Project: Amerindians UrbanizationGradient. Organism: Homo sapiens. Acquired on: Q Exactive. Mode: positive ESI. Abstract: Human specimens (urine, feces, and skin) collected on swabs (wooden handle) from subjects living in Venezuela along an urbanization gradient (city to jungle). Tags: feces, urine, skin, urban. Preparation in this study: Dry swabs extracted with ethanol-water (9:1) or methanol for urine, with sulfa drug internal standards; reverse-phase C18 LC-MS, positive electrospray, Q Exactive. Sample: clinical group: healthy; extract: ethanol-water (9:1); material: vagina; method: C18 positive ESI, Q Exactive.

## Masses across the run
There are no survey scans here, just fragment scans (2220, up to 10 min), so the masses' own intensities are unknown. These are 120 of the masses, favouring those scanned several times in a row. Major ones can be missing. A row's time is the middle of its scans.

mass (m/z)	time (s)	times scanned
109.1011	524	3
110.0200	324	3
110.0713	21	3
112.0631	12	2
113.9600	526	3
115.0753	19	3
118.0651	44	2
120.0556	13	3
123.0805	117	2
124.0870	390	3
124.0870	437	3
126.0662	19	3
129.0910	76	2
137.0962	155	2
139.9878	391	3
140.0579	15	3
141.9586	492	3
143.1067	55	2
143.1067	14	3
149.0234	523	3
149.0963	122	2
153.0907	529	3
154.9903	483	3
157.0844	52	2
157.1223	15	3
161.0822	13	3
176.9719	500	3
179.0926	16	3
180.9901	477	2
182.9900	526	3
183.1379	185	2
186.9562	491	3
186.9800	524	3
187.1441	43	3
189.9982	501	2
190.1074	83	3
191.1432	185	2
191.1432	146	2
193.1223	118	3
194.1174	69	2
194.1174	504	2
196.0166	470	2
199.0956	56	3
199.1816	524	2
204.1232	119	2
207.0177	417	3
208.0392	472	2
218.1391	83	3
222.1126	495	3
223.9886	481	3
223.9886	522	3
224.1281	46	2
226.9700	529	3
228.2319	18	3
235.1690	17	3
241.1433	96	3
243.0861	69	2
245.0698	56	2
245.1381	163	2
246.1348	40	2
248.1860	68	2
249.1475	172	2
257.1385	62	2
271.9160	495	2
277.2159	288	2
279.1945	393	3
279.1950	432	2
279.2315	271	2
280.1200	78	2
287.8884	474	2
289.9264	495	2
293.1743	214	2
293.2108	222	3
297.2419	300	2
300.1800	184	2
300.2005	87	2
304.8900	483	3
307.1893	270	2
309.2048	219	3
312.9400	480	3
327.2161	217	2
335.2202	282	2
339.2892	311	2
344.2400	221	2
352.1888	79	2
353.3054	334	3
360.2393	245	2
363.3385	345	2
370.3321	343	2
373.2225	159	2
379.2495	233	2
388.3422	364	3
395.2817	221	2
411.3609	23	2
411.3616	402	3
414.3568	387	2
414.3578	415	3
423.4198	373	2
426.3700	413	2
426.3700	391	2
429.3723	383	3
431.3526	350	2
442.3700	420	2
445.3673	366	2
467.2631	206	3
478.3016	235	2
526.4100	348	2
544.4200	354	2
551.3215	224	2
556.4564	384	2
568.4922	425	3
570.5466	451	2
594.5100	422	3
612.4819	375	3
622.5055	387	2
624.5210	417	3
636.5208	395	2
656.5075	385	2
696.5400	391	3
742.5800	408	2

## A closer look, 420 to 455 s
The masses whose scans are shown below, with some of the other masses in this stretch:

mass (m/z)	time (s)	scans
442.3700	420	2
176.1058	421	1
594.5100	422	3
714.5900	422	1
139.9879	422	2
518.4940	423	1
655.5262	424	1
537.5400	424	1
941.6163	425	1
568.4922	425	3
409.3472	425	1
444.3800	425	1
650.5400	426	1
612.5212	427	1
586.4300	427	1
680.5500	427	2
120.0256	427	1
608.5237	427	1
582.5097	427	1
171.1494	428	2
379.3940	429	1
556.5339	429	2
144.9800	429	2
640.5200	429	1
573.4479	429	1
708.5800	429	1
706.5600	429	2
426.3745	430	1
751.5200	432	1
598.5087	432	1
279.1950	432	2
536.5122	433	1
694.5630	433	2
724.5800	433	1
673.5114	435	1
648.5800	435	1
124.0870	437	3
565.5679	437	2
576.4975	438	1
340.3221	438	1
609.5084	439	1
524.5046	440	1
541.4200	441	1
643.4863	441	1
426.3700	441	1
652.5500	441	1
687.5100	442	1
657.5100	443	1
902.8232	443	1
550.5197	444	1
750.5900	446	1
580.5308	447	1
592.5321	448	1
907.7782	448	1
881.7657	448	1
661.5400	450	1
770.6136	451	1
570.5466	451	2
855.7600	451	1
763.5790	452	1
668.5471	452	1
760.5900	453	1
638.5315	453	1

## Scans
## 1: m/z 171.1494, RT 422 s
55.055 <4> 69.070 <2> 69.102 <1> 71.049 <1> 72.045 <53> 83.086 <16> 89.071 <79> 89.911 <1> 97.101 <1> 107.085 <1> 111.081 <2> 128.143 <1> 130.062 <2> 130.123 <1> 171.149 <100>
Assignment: C9H19N2O+; most likely C9H18N2O as [M+H]+. No structure assigned.
Peak formulas, by exact mass: 55.055 = C4H7+; 72.045 = C3H6NO+ (C6H13N lost); 83.086 = C6H11+ (C3H8N2O lost); 89.071 = C3H9N2O+ (C6H10 lost); 171.149 = C9H19N2O+ precursor
Candidates for C9H18N2O [M+H]+, with the chance of each: 3-Cyclohexyl-1,1-dimethylurea, CN(C)C(=O)NC1CCCCC1, p=0.28; not listed, p=0.72

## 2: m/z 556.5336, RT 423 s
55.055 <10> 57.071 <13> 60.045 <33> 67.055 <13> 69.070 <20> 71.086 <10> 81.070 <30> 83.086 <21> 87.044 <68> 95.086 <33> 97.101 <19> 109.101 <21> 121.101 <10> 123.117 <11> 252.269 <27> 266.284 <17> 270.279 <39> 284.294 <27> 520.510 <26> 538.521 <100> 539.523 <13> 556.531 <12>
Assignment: C34H70NO4+; most likely C34H69NO4 as [M+H]+. No structure assigned.
Peak formulas, by exact mass: 55.055 = C4H7+; 57.071 = C4H9+; 60.045 = C2H6NO+; 67.055 = C5H7+; 69.070 = C5H9+; 71.086 = C5H11+; 81.070 = C6H9+; 83.086 = C6H11+; 87.044 = C4H7O2+; 95.086 = C7H11+; 97.101 = C7H13+; 109.101 = C8H13+; 123.117 = C9H15+; 252.269 = C17H34N+; 266.284 = C18H36N+; 270.279 = C17H36NO+; 284.294 = C18H38NO+; 520.510 = C34H66NO2+ (2 H2O lost); 538.521 = C34H68NO3+ (H2O lost); 556.531 = C34H70NO4+ precursor

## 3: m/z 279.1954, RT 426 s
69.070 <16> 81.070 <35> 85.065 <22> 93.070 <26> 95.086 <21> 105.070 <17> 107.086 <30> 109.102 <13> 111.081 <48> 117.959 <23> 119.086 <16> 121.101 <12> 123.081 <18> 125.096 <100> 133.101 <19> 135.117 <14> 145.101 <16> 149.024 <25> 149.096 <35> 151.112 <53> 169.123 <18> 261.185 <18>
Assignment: Ion formula C17H27O3+; adduct and structure open.
Peak formulas, by exact mass: 69.070 = C5H9+; 81.070 = C6H9+; 85.065 = C5H9O+; 93.070 = C7H9+; 95.086 = C7H11+; 105.070 = C8H9+; 107.086 = C8H11+; 109.102 = C8H13+; 111.081 = C7H11O+; 119.086 = C9H11+; 135.117 = C10H15+; 145.101 = C11H13+; 149.096 = C10H13O+; 151.112 = C10H15O+; 169.123 = C10H17O2+; 261.185 = C17H25O2+ (H2O lost)

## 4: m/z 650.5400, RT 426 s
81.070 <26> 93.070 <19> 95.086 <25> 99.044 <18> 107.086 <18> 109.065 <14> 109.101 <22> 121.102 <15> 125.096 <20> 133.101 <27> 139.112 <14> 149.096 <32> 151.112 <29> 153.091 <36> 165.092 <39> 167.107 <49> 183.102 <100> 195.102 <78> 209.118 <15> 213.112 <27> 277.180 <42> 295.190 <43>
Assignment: Small ions: 151.112 C10H15O+, 149.096 C10H13O+, 139.112 C9H15O+, 109.101 C8H13+, 109.065 C7H9O+, 107.086 C8H11+, 99.044 C5H7O2+, 95.086 C7H11+, 93.070 C7H9+, 81.070 C6H9+. Formula candidates: C36H76NO6S+, score 0.09. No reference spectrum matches.

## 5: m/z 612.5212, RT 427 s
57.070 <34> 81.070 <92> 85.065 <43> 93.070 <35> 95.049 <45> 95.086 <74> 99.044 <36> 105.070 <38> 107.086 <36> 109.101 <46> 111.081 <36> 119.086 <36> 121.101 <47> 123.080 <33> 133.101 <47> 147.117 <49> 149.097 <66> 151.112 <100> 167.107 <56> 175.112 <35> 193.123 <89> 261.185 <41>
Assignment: Formula candidates: C36H70NO6+, score 0.79. If right, neutral C36H66O6, [M+NH4]+. If C36H70NO6+: peaks explained: 261.185 C17H25O2+, 193.123 C12H17O2+, 175.112 C12H15O+, 167.107 C10H15O2+, 151.112 C10H15O+, 149.097 C10H13O+, 147.117 C11H15+, 119.086 C9H11+, 111.081 C7H11O+, 109.101 C8H13+, 107.086 C8H11+, 105.070 C8H9+, 99.044 C5H7O2+, 95.086 C7H11+, 95.049 C6H7O+, 93.070 C7H9+, 85.065 C5H9O+, 81.070 C6H9+, 57.070 C4H9+. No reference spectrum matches.

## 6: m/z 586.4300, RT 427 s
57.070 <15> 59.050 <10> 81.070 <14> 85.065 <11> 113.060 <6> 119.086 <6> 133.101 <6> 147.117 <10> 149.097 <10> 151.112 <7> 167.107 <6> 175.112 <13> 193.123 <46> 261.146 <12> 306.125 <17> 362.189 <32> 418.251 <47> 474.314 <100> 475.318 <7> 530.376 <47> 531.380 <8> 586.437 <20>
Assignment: Small ions: 151.112 C10H15O+, 149.097 C10H13O+, 147.117 C11H15+, 119.086 C9H11+, 85.065 C5H9O+, 81.070 C6H9+, 59.050 C3H7O+, 57.070 C4H9+. No confident formula. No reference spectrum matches.

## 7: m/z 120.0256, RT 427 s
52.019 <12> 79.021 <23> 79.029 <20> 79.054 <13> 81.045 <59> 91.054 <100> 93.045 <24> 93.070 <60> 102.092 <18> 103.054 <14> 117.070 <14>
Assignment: No confident formula. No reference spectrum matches.

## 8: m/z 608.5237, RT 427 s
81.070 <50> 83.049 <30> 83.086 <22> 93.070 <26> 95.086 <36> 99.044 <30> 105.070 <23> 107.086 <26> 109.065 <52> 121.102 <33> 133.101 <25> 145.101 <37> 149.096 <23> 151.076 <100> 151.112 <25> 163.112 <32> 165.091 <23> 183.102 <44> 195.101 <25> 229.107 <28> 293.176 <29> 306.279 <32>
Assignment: Formula candidates: C37H70NO5+, score 0.84. If C37H70NO5+: peaks explained: 306.279 C20H36NO+, 293.176 C17H25O4+, 229.107 C11H17O5+, 195.101 C11H15O3+, 183.102 C10H15O3+, 165.091 C10H13O2+, 163.112 C11H15O+, 151.112 C10H15O+, 151.076 C9H11O2+, 149.096 C10H13O+, 145.101 C11H13+, 109.065 C7H9O+, 107.086 C8H11+, 105.070 C8H9+, 99.044 C5H7O2+, 95.086 C7H11+, 93.070 C7H9+, 83.086 C6H11+, 83.049 C5H7O+, 81.070 C6H9+. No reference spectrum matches.

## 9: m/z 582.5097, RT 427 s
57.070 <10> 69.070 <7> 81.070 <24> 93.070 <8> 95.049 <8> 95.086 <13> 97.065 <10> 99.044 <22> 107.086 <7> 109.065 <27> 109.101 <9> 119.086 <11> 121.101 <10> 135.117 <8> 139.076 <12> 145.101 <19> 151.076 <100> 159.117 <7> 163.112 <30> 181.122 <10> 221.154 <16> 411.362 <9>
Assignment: Best ion formula, uncertain: C35H68NO5+. This ion alone may not settle the call.
Peak formulas, by exact mass: 57.070 = C4H9+; 69.070 = C5H9+; 81.070 = C6H9+; 93.070 = C7H9+; 95.049 = C6H7O+; 95.086 = C7H11+; 97.065 = C6H9O+; 99.044 = C5H7O2+; 107.086 = C8H11+; 109.065 = C7H9O+; 109.101 = C8H13+; 119.086 = C9H11+; 135.117 = C10H15+; 139.076 = C8H11O2+; 145.101 = C11H13+; 151.076 = C9H11O2+; 159.117 = C12H15+; 163.112 = C11H15O+; 181.122 = C11H17O2+; 221.154 = C14H21O2+

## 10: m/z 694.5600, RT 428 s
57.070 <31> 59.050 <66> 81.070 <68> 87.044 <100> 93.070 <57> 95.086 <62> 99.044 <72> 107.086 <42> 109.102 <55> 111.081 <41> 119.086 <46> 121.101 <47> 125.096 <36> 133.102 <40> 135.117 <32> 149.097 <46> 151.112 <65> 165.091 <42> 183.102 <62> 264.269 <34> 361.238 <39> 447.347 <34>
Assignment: Best ion formula, uncertain: C39H77NNaO7+. This ion alone may not settle the call.
Peak formulas, by exact mass: 57.070 = C4H9+; 59.050 = C3H7O+; 81.070 = C6H9+; 87.044 = C4H7O2+; 93.070 = C7H9+; 95.086 = C7H11+; 99.044 = C5H7O2+; 107.086 = C8H11+; 109.102 = C8H13+; 111.081 = C7H11O+; 119.086 = C9H11+; 135.117 = C10H15+; 149.097 = C10H13O+; 151.112 = C10H15O+; 165.091 = C10H13O2+; 183.102 = C10H15O3+; 264.269 = C18H34N+; 361.238 = C22H33O4+; 447.347 = C26H48NaO4+

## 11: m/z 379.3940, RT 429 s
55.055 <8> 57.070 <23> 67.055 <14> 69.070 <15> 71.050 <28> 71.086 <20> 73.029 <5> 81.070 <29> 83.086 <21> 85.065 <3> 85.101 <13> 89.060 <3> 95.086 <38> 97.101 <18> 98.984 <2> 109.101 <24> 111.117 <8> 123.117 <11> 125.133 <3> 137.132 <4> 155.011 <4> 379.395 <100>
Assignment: Ion formula C26H51O+; adduct and structure open.
Peak formulas, by exact mass: 55.055 = C4H7+; 57.070 = C4H9+; 67.055 = C5H7+; 69.070 = C5H9+; 71.050 = C4H7O+; 71.086 = C5H11+; 81.070 = C6H9+; 83.086 = C6H11+; 85.065 = C5H9O+; 85.101 = C6H13+; 95.086 = C7H11+; 97.101 = C7H13+; 109.101 = C8H13+; 111.117 = C8H15+; 123.117 = C9H15+; 125.133 = C9H17+; 137.132 = C10H17+; 379.395 = C26H51O+ precursor
Candidates for C26H50O [M+H]+, with the chance of each: hexacos-3-en-2-one, CCCCCCCCCCCCCCCCCCCCCCC=CC(C)=O, p=0.42; not listed, p=0.58

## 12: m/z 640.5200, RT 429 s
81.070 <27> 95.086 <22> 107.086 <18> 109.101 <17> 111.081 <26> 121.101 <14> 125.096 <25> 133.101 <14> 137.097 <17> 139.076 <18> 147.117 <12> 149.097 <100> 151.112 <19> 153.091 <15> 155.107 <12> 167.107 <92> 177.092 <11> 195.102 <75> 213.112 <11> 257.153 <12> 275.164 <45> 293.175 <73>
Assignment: Small ions: 155.107 C9H15O2+, 151.112 C10H15O+, 149.097 C10H13O+, 147.117 C11H15+, 137.097 C9H13O+, 111.081 C7H11O+, 109.101 C8H13+, 107.086 C8H11+, 95.086 C7H11+, 81.070 C6H9+. No confident formula. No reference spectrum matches.

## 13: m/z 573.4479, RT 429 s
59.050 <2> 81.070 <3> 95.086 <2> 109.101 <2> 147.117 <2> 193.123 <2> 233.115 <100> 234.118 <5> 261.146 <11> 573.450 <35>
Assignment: Best ion formula, uncertain: C34H62NaO5+. This ion alone may not settle the call.
Peak formulas, by exact mass: 233.115 = C12H18NaO3+; 261.146 = C14H22NaO3+; 573.450 = C34H62NaO5+ precursor

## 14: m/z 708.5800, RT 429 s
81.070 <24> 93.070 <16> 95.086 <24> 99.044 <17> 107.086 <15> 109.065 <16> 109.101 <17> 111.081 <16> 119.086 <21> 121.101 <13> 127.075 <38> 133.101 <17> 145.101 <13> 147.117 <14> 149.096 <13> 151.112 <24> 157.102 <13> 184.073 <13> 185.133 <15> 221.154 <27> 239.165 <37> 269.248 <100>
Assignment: Small ions: 157.102 C12H13+, 151.112 C10H15O+, 149.096 C10H13O+, 147.117 C11H15+, 145.101 C11H13+, 127.075 C7H11O2+, 119.086 C9H11+, 111.081 C7H11O+, 109.101 C8H13+, 109.065 C7H9O+, 107.086 C8H11+, 99.044 C5H7O2+, 95.086 C7H11+, 93.070 C7H9+, 81.070 C6H9+. Formula candidates: C42H78NO7+, score 0.27. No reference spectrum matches.

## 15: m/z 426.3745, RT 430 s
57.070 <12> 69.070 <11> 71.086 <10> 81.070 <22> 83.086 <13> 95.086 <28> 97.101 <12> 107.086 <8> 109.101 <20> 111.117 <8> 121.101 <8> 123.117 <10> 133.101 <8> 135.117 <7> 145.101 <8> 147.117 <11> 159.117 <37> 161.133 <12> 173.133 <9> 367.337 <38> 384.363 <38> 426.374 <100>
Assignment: Best ion formula, uncertain: C29H48NO+. This scan alone may not settle the call.
Peak formulas, by exact mass: 57.070 = C4H9+; 69.070 = C5H9+; 71.086 = C5H11+; 81.070 = C6H9+; 83.086 = C6H11+; 95.086 = C7H11+; 97.101 = C7H13+; 107.086 = C8H11+; 109.101 = C8H13+; 111.117 = C8H15+; 123.117 = C9H15+; 135.117 = C10H15+; 145.101 = C11H13+; 147.117 = C11H15+; 159.117 = C12H15+; 161.133 = C12H17+; 173.133 = C13H17+; 367.337 = C27H43+ (C2H5NO lost); 384.363 = C27H46N+ (C2H2O lost); 426.374 = C29H48NO+ precursor

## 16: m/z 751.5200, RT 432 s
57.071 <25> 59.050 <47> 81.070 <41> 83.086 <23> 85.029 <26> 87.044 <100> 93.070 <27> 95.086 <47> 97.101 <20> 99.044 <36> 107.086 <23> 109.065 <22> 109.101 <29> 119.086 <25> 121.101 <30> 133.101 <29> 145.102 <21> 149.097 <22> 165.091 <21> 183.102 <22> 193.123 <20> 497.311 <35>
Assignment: Formula candidates: C39H75O13+, score 0.53. If right, neutral C39H74O13, [M+H]+. If C39H75O13+: assigned ions: 193.123 C12H17O2+, 183.102 C10H15O3+, 165.091 C10H13O2+, 149.097 C10H13O+, 145.102 C11H13+, 119.086 C9H11+, 109.101 C8H13+, 109.065 C7H9O+, 107.086 C8H11+, 99.044 C5H7O2+, 97.101 C7H13+, 95.086 C7H11+, 93.070 C7H9+, 87.044 C4H7O2+, 85.029 C4H5O2+, 83.086 C6H11+, 81.070 C6H9+, 59.050 C3H7O+, 57.071 C4H9+. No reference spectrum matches.

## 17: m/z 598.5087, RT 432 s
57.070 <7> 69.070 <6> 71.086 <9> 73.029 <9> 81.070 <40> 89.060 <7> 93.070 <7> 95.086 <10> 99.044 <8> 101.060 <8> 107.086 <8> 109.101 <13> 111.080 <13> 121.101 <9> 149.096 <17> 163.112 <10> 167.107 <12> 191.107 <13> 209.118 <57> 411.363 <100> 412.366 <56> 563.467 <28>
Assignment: Small ions: 163.112 C11H15O+, 149.096 C10H13O+, 111.080 C7H11O+, 109.101 C8H13+, 107.086 C8H11+, 101.060 C5H9O2+, 99.044 C5H7O2+, 95.086 C7H11+, 93.070 C7H9+, 89.060 C4H9O2+, 81.070 C6H9+, 73.029 C3H5O2+, 71.086 C5H11+, 69.070 C5H9+, 57.070 C4H9+. No confident formula. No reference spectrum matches.

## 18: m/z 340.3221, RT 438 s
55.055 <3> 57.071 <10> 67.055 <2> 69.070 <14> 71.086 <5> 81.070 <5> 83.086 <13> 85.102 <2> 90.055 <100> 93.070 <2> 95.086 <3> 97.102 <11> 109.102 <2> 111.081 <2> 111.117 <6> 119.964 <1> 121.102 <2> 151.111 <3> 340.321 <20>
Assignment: C21H42NO2+; most likely C21H41NO2 as [M+H]+. No structure assigned.
Peak formulas, by exact mass: 57.071 = C4H9+; 69.070 = C5H9+; 71.086 = C5H11+; 81.070 = C6H9+; 83.086 = C6H11+; 90.055 = C3H8NO2+; 97.102 = C7H13+; 111.117 = C8H15+; 340.321 = C21H42NO2+ precursor
Candidates for C21H41NO2 [M+H]+, with the chance of each: [(Z)-octadec-9-enyl] (2S)-2-aminopropanoate, CCCCCCCCC=CCCCCCCCCOC(=O)C(C)N, p=0.09; [(Z)-octadec-9-enyl] 2-(methylamino)acetate, CCCCCCCCC=CCCCCCCCCOC(=O)CNC, p=0.05; not listed, p=0.86

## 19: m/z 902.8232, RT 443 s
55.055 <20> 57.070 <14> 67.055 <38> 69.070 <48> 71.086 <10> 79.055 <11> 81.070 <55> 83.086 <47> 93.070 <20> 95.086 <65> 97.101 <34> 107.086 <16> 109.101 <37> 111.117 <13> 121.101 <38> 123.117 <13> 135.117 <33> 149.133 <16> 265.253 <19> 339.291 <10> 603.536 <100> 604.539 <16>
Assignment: C57H108NO6+; most likely C57H104O6 as [M+NH4]+. No structure assigned.
Peak formulas, by exact mass: 55.055 = C4H7+; 57.070 = C4H9+; 67.055 = C5H7+; 69.070 = C5H9+; 71.086 = C5H11+; 79.055 = C6H7+; 81.070 = C6H9+; 83.086 = C6H11+; 93.070 = C7H9+; 95.086 = C7H11+; 97.101 = C7H13+; 107.086 = C8H11+; 109.101 = C8H13+; 111.117 = C8H15+; 123.117 = C9H15+; 135.117 = C10H15+; 149.133 = C11H17+; 265.253 = C18H33O+; 339.291 = C21H39O3+; 603.536 = C39H71O4+

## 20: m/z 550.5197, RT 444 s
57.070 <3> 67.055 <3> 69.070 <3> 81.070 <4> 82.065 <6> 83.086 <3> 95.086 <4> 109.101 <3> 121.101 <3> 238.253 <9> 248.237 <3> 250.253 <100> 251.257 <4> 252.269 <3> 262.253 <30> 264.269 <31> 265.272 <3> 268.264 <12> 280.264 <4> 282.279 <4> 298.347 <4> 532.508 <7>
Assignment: Level 3: Cer 35:2;O2 | C35H67NO3 | [M+H]+.
Peak formulas, by exact mass: 81.070 = C6H9+; 82.065 = C5H8N+; 95.086 = C7H11+; 238.253 = C16H32N+; 250.253 = C17H32N+; 262.253 = C18H32N+; 264.269 = C18H34N+; 268.264 = C17H34NO+; 532.508 = C35H66NO2+ (H2O lost)

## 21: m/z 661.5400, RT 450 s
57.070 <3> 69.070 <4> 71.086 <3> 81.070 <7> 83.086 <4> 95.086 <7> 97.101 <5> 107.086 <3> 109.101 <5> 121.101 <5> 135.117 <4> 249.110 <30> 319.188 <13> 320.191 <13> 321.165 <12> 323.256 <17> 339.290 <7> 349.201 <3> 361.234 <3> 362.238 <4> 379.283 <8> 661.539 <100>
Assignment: Best ion formula, uncertain: C39H74NaO6+. This scan alone may not settle the call.
Peak formulas, by exact mass: 57.070 = C4H9+; 69.070 = C5H9+; 71.086 = C5H11+; 81.070 = C6H9+; 83.086 = C6H11+; 95.086 = C7H11+; 97.101 = C7H13+; 107.086 = C8H11+; 109.101 = C8H13+; 135.117 = C10H15+; 249.110 = C12H18NaO4+; 319.188 = C17H28NaO4+; 323.256 = C18H36NaO3+; 339.290 = C21H39O3+; 361.234 = C20H34NaO4+; 379.283 = C21H40NaO4+; 661.539 = C39H74NaO6+ precursor

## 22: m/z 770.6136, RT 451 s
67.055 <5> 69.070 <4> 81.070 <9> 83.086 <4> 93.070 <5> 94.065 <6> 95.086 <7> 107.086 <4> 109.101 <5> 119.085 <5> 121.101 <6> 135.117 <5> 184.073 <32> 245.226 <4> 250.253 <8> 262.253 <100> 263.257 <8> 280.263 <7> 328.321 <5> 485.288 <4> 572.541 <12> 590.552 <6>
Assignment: Small ions: 119.085 C9H11+, 95.086 C7H11+, 94.065 C6H8N+, 81.070 C6H9+, 67.055 C5H7+. No confident formula. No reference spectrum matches.

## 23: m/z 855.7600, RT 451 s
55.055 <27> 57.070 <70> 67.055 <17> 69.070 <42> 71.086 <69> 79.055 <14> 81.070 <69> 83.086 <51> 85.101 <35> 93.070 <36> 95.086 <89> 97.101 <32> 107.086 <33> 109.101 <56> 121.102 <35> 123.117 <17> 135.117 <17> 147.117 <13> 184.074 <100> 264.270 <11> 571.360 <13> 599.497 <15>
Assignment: Small ions: 147.117 C11H15+, 135.117 C10H15+, 123.117 C9H15+, 109.101 C8H13+, 107.086 C8H11+, 97.101 C7H13+, 95.086 C7H11+, 93.070 C7H9+, 85.101 C6H13+, 83.086 C6H11+, 81.070 C6H9+, 79.055 C6H7+, 71.086 C5H11+, 69.070 C5H9+, 67.055 C5H7+, 57.070 C4H9+, 55.055 C4H7+. No confident formula. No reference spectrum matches.

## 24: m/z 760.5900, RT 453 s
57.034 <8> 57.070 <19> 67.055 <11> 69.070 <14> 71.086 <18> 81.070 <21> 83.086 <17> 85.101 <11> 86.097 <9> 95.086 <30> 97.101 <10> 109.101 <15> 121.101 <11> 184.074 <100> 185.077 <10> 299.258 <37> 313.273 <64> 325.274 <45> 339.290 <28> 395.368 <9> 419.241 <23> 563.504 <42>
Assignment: MGDG 33:1, C42H78O10, [M+NH4]+; monogalactosyldiacylglycerol by its class-specific fragments.
Peak formulas, by exact mass: 57.034 = C3H5O+; 57.070 = C4H9+; 67.055 = C5H7+; 69.070 = C5H9+; 71.086 = C5H11+; 81.070 = C6H9+; 83.086 = C6H11+; 85.101 = C6H13+; 95.086 = C7H11+; 97.101 = C7H13+; 109.101 = C8H13+; 299.258 = C18H35O3+; 313.273 = C19H37O3+; 325.274 = C20H37O3+; 339.290 = C21H39O3+; 395.368 = C29H47+; 563.504 = C36H67O4+

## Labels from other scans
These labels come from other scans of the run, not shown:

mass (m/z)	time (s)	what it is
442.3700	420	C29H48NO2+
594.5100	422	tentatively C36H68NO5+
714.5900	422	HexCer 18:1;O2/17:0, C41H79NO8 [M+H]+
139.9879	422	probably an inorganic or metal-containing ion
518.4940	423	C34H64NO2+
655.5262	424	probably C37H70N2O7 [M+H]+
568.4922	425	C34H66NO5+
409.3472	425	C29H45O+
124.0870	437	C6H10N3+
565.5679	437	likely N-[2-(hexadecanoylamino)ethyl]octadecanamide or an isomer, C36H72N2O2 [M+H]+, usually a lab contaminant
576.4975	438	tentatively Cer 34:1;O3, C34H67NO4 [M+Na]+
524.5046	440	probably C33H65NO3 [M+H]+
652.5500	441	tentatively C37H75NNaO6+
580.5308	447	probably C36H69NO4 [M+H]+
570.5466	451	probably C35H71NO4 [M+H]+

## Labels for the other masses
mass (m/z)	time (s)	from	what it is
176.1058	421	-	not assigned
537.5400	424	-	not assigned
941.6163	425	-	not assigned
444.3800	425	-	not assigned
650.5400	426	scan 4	not assigned
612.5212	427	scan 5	not assigned
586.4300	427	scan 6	not assigned
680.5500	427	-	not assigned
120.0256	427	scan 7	not assigned
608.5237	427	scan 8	not assigned
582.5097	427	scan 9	tentatively C35H68NO5+
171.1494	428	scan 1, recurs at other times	probably C9H18N2O [M+H]+ (perhaps background, or a peak's tail)
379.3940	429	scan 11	C26H51O+
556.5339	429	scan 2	probably C34H69NO4 [M+H]+
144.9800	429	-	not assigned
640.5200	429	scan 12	not assigned
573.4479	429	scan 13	tentatively C34H62NaO5+
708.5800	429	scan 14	not assigned
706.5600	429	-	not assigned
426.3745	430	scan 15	tentatively C29H48NO+
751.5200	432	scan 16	not assigned
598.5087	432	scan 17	not assigned
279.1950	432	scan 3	C17H27O3+
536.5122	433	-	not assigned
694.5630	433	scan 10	tentatively C39H77NNaO7+
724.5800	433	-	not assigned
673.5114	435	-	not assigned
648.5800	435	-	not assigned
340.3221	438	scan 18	probably C21H41NO2 [M+H]+
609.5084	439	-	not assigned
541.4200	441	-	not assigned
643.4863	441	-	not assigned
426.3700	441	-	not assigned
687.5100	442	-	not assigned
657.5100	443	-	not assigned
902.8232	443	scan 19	probably C57H104O6 [M+NH4]+
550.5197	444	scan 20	Cer 35:2;O2, C35H67NO3 [M+H]+
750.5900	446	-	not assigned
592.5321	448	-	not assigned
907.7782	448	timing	probably [M+Na]+ of the molecule that gives 902.8232 (C57H104O6)
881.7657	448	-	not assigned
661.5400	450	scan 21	tentatively C39H74NaO6+
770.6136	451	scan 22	not assigned
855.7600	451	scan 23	not assigned
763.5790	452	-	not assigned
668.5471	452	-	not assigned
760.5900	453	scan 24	MGDG 33:1, C42H78O10 [M+NH4]+
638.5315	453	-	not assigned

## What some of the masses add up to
- At 443 s, 2 masses probably come from one molecule, C57H104O6: 902.8232 [M+NH4]+ and 907.7782 [M+Na]+.